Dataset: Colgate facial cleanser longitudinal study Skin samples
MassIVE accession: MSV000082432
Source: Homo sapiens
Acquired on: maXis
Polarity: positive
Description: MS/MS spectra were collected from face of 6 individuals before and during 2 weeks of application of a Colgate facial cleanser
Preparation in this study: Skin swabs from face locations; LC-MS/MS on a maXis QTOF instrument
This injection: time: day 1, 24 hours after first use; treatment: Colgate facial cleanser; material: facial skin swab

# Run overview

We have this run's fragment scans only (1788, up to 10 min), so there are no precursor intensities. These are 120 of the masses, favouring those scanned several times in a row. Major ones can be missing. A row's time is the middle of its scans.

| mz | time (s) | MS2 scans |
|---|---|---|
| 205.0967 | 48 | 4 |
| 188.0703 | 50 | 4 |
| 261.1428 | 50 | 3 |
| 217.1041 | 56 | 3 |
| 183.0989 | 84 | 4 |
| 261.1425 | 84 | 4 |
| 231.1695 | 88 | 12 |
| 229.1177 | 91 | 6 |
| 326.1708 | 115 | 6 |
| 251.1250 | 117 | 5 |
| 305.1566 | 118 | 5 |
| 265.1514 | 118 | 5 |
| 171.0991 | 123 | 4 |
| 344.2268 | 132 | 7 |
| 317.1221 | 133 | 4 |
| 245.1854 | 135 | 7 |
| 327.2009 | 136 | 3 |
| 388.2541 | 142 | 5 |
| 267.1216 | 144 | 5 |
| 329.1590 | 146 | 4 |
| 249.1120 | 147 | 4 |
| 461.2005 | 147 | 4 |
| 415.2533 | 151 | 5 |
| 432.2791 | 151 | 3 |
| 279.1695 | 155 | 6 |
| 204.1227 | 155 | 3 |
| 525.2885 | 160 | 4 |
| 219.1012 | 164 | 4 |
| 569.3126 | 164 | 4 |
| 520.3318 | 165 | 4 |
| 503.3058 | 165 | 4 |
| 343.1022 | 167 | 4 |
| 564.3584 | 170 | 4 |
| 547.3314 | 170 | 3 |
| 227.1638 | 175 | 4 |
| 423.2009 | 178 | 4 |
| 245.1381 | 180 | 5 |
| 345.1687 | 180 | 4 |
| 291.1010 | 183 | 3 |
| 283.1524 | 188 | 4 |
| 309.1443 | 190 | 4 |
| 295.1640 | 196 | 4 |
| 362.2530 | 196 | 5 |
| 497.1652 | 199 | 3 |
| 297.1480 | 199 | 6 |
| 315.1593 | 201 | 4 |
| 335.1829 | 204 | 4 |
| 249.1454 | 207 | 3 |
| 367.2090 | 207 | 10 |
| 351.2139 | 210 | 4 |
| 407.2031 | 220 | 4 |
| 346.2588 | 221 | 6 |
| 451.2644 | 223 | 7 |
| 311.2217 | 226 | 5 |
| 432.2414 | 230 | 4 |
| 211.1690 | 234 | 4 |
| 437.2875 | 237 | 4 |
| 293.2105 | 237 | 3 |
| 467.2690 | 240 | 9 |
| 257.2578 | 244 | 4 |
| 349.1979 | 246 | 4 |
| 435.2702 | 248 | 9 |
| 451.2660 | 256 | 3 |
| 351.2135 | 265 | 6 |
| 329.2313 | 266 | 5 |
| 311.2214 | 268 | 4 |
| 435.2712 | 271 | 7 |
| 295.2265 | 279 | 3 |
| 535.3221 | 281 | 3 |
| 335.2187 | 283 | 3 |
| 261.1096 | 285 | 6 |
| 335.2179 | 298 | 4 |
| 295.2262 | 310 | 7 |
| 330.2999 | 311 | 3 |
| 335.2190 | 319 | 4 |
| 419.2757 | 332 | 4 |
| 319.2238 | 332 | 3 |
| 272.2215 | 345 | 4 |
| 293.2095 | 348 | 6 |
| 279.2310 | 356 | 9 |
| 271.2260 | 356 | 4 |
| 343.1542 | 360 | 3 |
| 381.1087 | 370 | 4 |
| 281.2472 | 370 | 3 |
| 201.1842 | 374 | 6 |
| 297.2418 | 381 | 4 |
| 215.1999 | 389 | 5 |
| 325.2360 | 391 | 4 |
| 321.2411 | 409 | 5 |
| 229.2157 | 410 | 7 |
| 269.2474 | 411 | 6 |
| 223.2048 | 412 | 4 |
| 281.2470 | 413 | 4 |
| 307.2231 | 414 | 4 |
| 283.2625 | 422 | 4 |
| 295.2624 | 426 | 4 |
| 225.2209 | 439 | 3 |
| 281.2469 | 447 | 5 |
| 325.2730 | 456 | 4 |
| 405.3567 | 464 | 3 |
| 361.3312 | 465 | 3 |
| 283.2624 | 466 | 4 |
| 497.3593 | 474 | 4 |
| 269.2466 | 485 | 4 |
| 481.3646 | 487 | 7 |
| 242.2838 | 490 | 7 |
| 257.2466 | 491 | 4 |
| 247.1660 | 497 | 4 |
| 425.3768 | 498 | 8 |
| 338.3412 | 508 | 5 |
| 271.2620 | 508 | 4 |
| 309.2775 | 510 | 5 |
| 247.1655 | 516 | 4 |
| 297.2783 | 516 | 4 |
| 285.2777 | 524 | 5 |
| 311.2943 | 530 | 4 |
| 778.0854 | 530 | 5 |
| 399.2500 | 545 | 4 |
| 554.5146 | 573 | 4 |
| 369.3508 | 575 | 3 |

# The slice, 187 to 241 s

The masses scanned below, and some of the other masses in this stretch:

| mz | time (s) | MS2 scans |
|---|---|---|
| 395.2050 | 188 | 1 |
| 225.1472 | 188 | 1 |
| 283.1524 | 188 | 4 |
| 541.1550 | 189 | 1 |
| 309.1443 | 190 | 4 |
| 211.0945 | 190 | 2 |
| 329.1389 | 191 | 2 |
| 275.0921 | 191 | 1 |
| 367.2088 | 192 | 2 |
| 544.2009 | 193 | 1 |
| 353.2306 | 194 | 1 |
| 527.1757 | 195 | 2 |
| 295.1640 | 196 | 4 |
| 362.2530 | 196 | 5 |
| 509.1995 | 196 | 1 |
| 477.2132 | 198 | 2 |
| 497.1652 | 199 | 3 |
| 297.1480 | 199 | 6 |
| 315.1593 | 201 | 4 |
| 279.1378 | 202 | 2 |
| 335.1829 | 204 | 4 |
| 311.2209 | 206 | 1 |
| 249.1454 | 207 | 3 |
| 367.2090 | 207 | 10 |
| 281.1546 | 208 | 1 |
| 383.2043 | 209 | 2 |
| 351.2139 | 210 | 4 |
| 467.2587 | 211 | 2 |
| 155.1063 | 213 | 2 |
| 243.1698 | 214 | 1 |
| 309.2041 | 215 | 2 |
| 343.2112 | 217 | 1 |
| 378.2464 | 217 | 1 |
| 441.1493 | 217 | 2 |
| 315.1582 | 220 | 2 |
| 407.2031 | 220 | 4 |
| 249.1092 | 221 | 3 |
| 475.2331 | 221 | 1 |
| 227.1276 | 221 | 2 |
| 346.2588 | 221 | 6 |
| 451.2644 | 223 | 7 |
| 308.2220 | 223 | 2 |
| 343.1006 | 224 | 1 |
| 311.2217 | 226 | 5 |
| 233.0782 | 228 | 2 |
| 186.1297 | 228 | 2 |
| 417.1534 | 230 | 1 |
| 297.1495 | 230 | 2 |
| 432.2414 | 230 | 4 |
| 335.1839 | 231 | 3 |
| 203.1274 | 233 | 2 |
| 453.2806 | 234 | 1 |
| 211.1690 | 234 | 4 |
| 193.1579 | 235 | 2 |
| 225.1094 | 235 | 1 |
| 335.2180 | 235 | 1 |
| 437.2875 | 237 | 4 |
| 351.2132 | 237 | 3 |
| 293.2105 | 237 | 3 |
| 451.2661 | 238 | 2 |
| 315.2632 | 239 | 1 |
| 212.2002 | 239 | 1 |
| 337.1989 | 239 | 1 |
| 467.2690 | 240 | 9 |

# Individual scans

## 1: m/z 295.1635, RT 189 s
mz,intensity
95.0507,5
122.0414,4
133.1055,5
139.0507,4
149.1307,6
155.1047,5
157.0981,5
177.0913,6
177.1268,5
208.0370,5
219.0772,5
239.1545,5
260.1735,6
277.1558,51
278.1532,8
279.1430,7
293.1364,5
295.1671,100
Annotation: Formula candidates: C15H23N2O4+, score 0.78. If right, neutral C15H22N2O4, [M+H]+. Assuming C15H23N2O4+: peaks explained: 277.1558 C15H21N2O3+, 177.1268 C12H17O+, 177.0913 C11H13O2+, 149.1307 C11H17+.

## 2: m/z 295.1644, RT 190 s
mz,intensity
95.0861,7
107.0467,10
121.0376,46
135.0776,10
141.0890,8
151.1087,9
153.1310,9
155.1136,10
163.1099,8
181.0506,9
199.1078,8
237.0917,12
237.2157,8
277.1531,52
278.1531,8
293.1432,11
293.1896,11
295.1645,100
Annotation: Ion formula probably C15H23N2O4+. A better scan would help confirm this.

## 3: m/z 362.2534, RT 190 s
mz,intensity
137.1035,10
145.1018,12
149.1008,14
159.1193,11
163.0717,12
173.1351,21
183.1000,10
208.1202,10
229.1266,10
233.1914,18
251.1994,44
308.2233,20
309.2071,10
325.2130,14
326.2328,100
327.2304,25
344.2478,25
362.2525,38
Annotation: Ion C18H36NO6+, likely [M+H]+ of C18H35NO6; structure open. Likely class: Carboxylic acids and derivatives. A better scan would help confirm this.
Ranked candidates for C18H35NO6 [M+H]+:
- 0.17 O=C(O)CNC(=O)CCCCCCCC(O)C(O)CCCCCCO (in silico)
- 0.83 not listed

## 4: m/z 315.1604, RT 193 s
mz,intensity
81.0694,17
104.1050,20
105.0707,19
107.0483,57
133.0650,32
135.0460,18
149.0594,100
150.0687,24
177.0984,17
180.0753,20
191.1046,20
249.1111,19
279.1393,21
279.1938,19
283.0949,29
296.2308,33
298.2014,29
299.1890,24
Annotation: Ion formula probably C19H23O4+. A better scan would help confirm this. Much of the strong signal is not assigned to this ion.

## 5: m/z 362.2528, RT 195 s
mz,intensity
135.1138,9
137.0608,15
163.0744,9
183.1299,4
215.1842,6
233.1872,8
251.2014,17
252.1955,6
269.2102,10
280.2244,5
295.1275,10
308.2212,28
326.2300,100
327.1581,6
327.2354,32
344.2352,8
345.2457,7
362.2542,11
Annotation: Assigned product ions: 326.2300 C18H32NO4+, 308.2212 C18H30NO3+, 269.2102 C16H29O3+, 251.2014 C16H27O2+. Ion C18H36NO6+, likely [M+H]+ of C18H35NO6; structure open. Likely class: Carboxylic acids and derivatives.
Ranked candidates for C18H35NO6 [M+H]+:
- 0.17 O=C(O)CNC(=O)CCCCCCCC(O)C(O)CCCCCCO (in silico)
- 0.83 not listed

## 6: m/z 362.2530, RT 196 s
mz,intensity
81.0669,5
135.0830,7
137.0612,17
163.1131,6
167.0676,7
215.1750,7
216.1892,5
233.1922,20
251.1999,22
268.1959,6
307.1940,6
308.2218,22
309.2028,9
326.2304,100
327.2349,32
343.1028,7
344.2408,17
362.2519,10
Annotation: Peaks explained: 344.2408 C18H34NO5+, 326.2304 C18H32NO4+, 308.2218 C18H30NO3+, 251.1999 C16H27O2+. Ion C18H36NO6+, likely [M+H]+ of C18H35NO6; structure open.

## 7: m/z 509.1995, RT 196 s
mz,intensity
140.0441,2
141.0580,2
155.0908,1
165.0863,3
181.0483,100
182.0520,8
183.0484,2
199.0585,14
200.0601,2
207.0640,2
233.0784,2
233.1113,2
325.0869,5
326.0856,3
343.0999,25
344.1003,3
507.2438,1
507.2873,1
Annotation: Assigned ions: 343.0999 C15H19O9+, 181.0483 C9H9O4+. Ion C25H33O11+, likely [M+H]+ of C25H32O11; structure open. Likely class: Tannins.

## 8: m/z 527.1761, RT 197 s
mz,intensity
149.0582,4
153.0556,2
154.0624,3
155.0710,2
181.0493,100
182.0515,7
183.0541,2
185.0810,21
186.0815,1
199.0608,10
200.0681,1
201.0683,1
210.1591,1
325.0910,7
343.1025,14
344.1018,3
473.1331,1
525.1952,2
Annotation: Assigned product ions: 343.1025 C15H19O9+, 185.0810 C9H13O4+, 181.0493 C9H9O4+. [M+H]+ of C24H30O13; a weak lead is COc1cc(C(=O)OCC2OC(Oc3cc(OC)c(OC)c(OC)c3)C(O)C(O)C2O)cc(OC)c1O or something close to it. Likely class: Tannins.
Ranked candidates for C24H30O13 [M+H]+:
- 0.12 COc1cc(C(=O)OCC2OC(Oc3cc(OC)c(OC)c(OC)c3)C(O)C(O)C2O)cc(OC)c1O
- 0.04 COc1cc(OC)c(OC2OC(COC(=O)c3cc(OC)c(O)c(OC)c3)C(O)C(O)C2O)c(OC)c1 (in silico)
- 0.84 not listed

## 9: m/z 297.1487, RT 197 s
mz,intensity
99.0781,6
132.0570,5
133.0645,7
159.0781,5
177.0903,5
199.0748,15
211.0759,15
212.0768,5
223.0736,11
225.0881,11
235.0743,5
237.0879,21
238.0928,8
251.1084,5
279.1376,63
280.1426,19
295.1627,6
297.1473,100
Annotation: Ion C19H21O3+, likely [M+H]+ of C19H20O3; structure open.
Ranked candidates for C19H20O3 [M+H]+:
- 0.08 Acerogenin L, O=C1CCCCc2ccc(cc2)Oc2cc(ccc2O)CC1
- 0.05 Oc1ccc2cc1Oc1ccc(cc1)CCC(O)CCC=C2 (in silico)
- 0.03 Oc1ccc2cc1-c1cc(ccc1O)CCCCC(O)C=C2 (in silico)
- 0.84 not listed

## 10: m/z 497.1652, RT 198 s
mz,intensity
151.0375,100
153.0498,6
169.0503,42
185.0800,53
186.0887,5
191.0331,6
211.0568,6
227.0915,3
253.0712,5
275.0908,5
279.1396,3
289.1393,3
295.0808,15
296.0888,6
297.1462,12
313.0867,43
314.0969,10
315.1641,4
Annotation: Fragments: 185.0800 C9H13O4+, 151.0375 C8H7O3+. Ion C23H29O12+, likely [M+H]+ of C23H28O12; structure open. Likely class: Tannins.
Ranked candidates for C23H28O12 [M+H]+:
- 0.44 COc1cc(C(=O)OCC2OC(Oc3cc(OC)c(OC)c(OC)c3)C(O)C(O)C2O)ccc1O
- 0.56 not listed

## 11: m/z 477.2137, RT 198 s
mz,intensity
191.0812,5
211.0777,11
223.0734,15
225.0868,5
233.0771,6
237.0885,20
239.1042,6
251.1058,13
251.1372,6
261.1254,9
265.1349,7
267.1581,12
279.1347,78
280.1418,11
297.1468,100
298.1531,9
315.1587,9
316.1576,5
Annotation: Assigned product ions: 297.1468 C19H21O3+, 279.1347 C19H19O2+. Ion C25H33O9+, likely [M+H]+ of C25H32O9; structure open.

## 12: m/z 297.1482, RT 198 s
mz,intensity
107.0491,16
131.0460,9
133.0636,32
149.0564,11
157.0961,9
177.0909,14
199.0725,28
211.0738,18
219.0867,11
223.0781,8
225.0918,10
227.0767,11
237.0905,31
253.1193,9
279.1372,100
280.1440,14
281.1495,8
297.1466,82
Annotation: Peaks explained: 279.1372 C19H19O2+, 237.0905 C16H13O2+, 211.0738 C14H11O2+, 133.0636 C9H9O+. Ion C19H21O3+, likely [M+H]+ of C19H20O3; structure open.

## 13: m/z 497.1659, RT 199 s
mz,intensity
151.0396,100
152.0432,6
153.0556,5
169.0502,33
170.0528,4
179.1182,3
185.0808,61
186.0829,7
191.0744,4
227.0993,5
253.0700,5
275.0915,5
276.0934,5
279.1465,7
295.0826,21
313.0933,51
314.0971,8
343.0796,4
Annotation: Peaks explained: 185.0808 C9H13O4+, 151.0396 C8H7O3+. Ion C23H29O12+, likely [M+H]+ of C23H28O12; structure open. Likely class: Tannins.
Ranked candidates for C23H28O12 [M+H]+:
- 0.44 COc1cc(C(=O)OCC2OC(Oc3cc(OC)c(OC)c(OC)c3)C(O)C(O)C2O)ccc1O
- 0.56 not listed

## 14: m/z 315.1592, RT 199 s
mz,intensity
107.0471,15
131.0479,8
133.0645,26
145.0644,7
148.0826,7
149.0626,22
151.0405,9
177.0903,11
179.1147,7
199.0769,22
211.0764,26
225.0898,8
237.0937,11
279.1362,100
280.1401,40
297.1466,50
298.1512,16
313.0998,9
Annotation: Assigned ions: 297.1466 C19H21O3+, 279.1362 C19H19O2+, 225.0898 C15H13O2+, 211.0764 C14H11O2+, 177.0903 C11H13O2+, 133.0645 C9H9O+. Ion C19H23O4+, likely [M+H]+ of C19H22O4; structure open.

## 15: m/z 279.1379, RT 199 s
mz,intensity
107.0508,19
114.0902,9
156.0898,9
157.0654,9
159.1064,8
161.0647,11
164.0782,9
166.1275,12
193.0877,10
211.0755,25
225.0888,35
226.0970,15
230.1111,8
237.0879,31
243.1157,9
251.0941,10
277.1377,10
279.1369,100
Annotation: Assigned ions: 243.1157 C19H15+, 225.0888 C15H13O2+, 211.0755 C14H11O2+, 157.0654 C11H9O+. Ion formula probably C19H19O2+.

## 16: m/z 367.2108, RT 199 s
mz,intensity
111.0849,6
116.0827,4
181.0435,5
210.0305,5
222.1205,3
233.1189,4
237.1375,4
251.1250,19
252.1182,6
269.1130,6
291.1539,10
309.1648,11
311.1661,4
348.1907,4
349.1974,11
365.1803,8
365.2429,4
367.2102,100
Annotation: Ion formula probably C18H32NaO6+. A better scan would help confirm this.

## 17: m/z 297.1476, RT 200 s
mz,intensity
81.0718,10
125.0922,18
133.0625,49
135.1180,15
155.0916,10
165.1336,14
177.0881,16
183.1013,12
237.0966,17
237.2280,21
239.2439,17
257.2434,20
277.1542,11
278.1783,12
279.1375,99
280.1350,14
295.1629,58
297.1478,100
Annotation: Comes out with scan 14, and the two masses fit one molecule, C19H22O4, as [M+H]+ there and [M+H-H2O]+ here. The ion is then C19H21O3+.

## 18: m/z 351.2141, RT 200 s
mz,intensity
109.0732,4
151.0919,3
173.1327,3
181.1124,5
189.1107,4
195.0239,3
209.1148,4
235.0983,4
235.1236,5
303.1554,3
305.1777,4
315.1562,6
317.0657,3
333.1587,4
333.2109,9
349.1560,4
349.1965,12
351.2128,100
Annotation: Ion formula probably C20H31O5+. A better scan would help confirm this.

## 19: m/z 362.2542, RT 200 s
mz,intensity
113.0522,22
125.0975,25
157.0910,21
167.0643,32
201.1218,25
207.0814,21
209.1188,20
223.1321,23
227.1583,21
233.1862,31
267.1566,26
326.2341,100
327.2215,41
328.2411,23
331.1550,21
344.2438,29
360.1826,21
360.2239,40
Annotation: Ion formula C18H36NO6+; adduct and structure open. A better scan would help confirm this. Much of the strong signal is not assigned to this ion.

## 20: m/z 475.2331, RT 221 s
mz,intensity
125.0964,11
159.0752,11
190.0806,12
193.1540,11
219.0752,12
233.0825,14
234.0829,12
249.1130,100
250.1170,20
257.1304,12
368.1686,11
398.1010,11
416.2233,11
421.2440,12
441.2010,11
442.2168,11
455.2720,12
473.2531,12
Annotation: By mass alone: 125.0964 C8H13O+.

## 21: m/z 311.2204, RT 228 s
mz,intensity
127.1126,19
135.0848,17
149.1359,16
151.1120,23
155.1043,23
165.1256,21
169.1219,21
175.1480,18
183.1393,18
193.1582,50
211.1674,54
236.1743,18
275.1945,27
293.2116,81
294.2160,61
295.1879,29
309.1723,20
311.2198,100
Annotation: Ion formula C18H31O4+; adduct and structure open.

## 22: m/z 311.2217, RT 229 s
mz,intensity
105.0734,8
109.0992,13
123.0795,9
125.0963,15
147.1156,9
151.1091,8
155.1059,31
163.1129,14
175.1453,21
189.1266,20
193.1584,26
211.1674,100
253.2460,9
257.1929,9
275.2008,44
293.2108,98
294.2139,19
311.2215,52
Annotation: Assigned ions: 293.2108 C18H29O3+, 275.2008 C18H27O2+, 211.1674 C13H23O2+, 155.1059 C9H15O2+. Ion formula C18H31O4+; adduct and structure open.

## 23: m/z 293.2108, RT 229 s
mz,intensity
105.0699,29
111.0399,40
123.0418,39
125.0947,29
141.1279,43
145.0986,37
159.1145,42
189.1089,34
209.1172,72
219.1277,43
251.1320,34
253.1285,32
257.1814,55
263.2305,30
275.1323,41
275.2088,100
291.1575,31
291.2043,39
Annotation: Assigned ions: 209.1172 C12H17O3+, 141.1279 C9H17O+, 105.0699 C8H9+. Ion formula probably C18H29O3+. Much of the strong signal is not assigned to this ion.

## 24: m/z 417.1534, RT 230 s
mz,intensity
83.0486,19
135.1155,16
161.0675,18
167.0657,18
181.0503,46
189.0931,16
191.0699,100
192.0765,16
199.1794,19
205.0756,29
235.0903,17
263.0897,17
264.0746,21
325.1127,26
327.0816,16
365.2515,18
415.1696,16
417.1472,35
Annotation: Ion formula probably C22H25O8+. The call may need more than this one scan.

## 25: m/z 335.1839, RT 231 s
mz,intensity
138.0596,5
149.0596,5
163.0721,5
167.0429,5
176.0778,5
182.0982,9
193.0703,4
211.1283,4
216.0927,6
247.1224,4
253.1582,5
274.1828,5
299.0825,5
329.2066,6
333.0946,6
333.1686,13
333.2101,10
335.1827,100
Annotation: Ion formula probably C17H28NaO5+. A better scan would help confirm this.

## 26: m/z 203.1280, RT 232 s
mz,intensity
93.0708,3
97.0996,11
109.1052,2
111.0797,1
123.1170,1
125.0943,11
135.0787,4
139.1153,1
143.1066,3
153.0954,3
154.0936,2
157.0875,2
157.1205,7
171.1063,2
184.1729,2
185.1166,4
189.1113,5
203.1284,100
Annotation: Fragments: 189.1113 C9H17O4+, 185.1166 C10H17O3+, 157.1205 C9H17O2+, 135.0787 C9H11O+, 97.0996 C7H13+, 93.0708 C7H9+. Ion C10H19O4+, likely [M+H]+ of C10H18O4; structure open.
Ranked candidates for C10H18O4 [M+H]+:
- 0.48 COC(=O)CCCCCCCC(=O)O
- 0.19 Sebacic acid, O=C(O)CCCCCCCCC(=O)O
- 0.33 not listed

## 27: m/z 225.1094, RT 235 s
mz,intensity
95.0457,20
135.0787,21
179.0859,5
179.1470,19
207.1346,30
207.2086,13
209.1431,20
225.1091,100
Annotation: Appears at about the same time as scan 26, and together they fit one molecule, C10H18O4, as [M+H]+ there and [M+Na]+ here. The ion is then C10H18NaO4+.

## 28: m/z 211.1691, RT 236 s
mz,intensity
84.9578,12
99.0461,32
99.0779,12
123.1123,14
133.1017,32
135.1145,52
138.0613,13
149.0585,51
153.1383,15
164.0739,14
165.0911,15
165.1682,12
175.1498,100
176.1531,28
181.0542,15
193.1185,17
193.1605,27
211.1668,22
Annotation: Ion formula probably C13H23O2+. Much of the strong signal is not assigned to this ion.

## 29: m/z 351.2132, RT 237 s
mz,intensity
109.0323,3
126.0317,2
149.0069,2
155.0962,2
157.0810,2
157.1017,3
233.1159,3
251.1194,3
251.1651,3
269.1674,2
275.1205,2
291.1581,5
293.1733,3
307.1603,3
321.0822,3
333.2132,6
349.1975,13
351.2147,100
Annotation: Ion formula probably C20H31O5+. A better scan would help confirm this.

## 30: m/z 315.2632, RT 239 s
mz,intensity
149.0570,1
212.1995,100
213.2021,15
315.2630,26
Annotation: [M+H]+ of C17H34N2O3; best candidate, uncertain: 2-[3-(decanoylamino)propyl-dimethylazaniumyl]acetate, CCCCCCCCCC(=O)NCCC[N+](C)(C)CC(=O)[O-].
Ranked candidates for C17H34N2O3 [M+H]+:
- 0.68 2-[3-(decanoylamino)propyl-dimethylazaniumyl]acetate, CCCCCCCCCC(=O)NCCC[N+](C)(C)CC(=O)[O-]
- 0.32 not listed

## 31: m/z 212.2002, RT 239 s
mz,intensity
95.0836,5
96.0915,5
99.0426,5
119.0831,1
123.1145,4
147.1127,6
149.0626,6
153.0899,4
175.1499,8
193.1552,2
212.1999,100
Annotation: Ion formula probably C13H26NO+. A better scan would help confirm this.

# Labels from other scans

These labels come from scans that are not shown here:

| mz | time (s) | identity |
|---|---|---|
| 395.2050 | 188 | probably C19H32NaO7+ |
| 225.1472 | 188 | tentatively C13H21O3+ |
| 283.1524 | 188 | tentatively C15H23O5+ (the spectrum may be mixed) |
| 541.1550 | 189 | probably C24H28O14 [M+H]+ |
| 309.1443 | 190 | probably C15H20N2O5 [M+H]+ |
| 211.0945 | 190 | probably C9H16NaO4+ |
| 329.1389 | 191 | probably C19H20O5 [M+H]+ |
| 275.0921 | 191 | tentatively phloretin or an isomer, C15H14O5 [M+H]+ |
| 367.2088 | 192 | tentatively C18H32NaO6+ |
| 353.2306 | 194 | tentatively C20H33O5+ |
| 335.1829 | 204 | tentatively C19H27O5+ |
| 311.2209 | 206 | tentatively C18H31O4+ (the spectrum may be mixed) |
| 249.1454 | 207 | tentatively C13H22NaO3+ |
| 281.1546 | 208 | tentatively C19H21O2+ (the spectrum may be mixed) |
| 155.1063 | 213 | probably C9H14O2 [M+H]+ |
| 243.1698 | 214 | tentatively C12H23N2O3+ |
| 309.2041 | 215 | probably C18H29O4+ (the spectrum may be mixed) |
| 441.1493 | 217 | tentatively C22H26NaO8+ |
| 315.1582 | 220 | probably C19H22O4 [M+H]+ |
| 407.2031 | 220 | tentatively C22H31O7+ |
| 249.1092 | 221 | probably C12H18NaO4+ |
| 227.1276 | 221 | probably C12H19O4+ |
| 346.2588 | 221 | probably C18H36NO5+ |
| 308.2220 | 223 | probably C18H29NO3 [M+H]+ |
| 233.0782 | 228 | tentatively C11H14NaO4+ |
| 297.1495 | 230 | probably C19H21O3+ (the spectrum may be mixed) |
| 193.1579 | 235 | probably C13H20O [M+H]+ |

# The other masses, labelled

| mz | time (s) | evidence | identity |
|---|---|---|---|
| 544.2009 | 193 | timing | probably [M+NH4]+ of the molecule that gives 527.1757 (C24H30O13) |
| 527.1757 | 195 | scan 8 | tentatively COc1cc(C(=O)OCC2OC(Oc3cc(OC)c(OC)c(OC)c3)C(O)C(O)C2O)cc(OC)c1O or an isomer, C24H30O13 [M+H]+ |
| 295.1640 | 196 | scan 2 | tentatively C15H23N2O4+ |
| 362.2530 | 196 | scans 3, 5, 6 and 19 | probably C18H35NO6 [M+H]+ |
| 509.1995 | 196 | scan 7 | probably C25H32O11 [M+H]+ |
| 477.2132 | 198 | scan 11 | probably C25H32O9 [M+H]+ |
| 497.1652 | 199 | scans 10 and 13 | probably C23H28O12 [M+H]+ |
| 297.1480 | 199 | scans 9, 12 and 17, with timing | probably [M+H-H2O]+ of the molecule that gives 315.1593 (C19H22O4) |
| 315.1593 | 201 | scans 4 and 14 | probably C19H22O4 [M+H]+ |
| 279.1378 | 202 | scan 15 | tentatively C19H19O2+ |
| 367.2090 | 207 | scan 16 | tentatively C18H32NaO6+ |
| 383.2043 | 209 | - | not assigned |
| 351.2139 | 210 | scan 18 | tentatively C20H31O5+ |
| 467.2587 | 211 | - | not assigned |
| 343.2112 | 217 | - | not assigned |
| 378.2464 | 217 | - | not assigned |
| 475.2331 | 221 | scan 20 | not assigned |
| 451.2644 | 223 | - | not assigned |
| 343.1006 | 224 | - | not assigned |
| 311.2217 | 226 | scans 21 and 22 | C18H31O4+ |
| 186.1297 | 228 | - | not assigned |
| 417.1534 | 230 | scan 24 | tentatively C22H25O8+ |
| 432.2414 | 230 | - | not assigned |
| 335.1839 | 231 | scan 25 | tentatively C17H28NaO5+ |
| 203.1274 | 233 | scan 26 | probably C10H18O4 [M+H]+ |
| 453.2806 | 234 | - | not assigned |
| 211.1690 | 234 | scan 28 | tentatively C13H23O2+ (the spectrum may be mixed) |
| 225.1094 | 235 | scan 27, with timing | probably [M+Na]+ of the molecule that gives 203.1274 (C10H18O4) |
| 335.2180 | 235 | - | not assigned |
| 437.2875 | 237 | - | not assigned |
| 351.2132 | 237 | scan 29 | tentatively C20H31O5+ |
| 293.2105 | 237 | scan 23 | tentatively C18H29O3+ (the spectrum may be mixed) |
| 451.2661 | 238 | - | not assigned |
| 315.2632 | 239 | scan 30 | tentatively 2-[3-(decanoylamino)propyl-dimethylazaniumyl]acetate, C17H34N2O3 [M+H]+, usually a lab contaminant |
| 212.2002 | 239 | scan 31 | tentatively C13H26NO+ |
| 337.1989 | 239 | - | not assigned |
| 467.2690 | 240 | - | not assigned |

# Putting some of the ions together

- At 195 s, 2 masses probably come from one molecule, tentatively COc1cc(C(=O)OCC2OC(Oc3cc(OC)c(OC)c(OC)c3)C(O)C(O)C2O)cc(OC)c1O or an isomer (C24H30O13): 527.1757 [M+H]+ and 544.2009 [M+NH4]+.
- At 201 s, 2 masses probably come from one molecule, C19H22O4: 315.1593 [M+H]+ and 297.1480 [M+H-H2O]+.
- At 233 s, 2 masses probably come from one molecule, C10H18O4: 203.1274 [M+H]+ and 225.1094 [M+Na]+.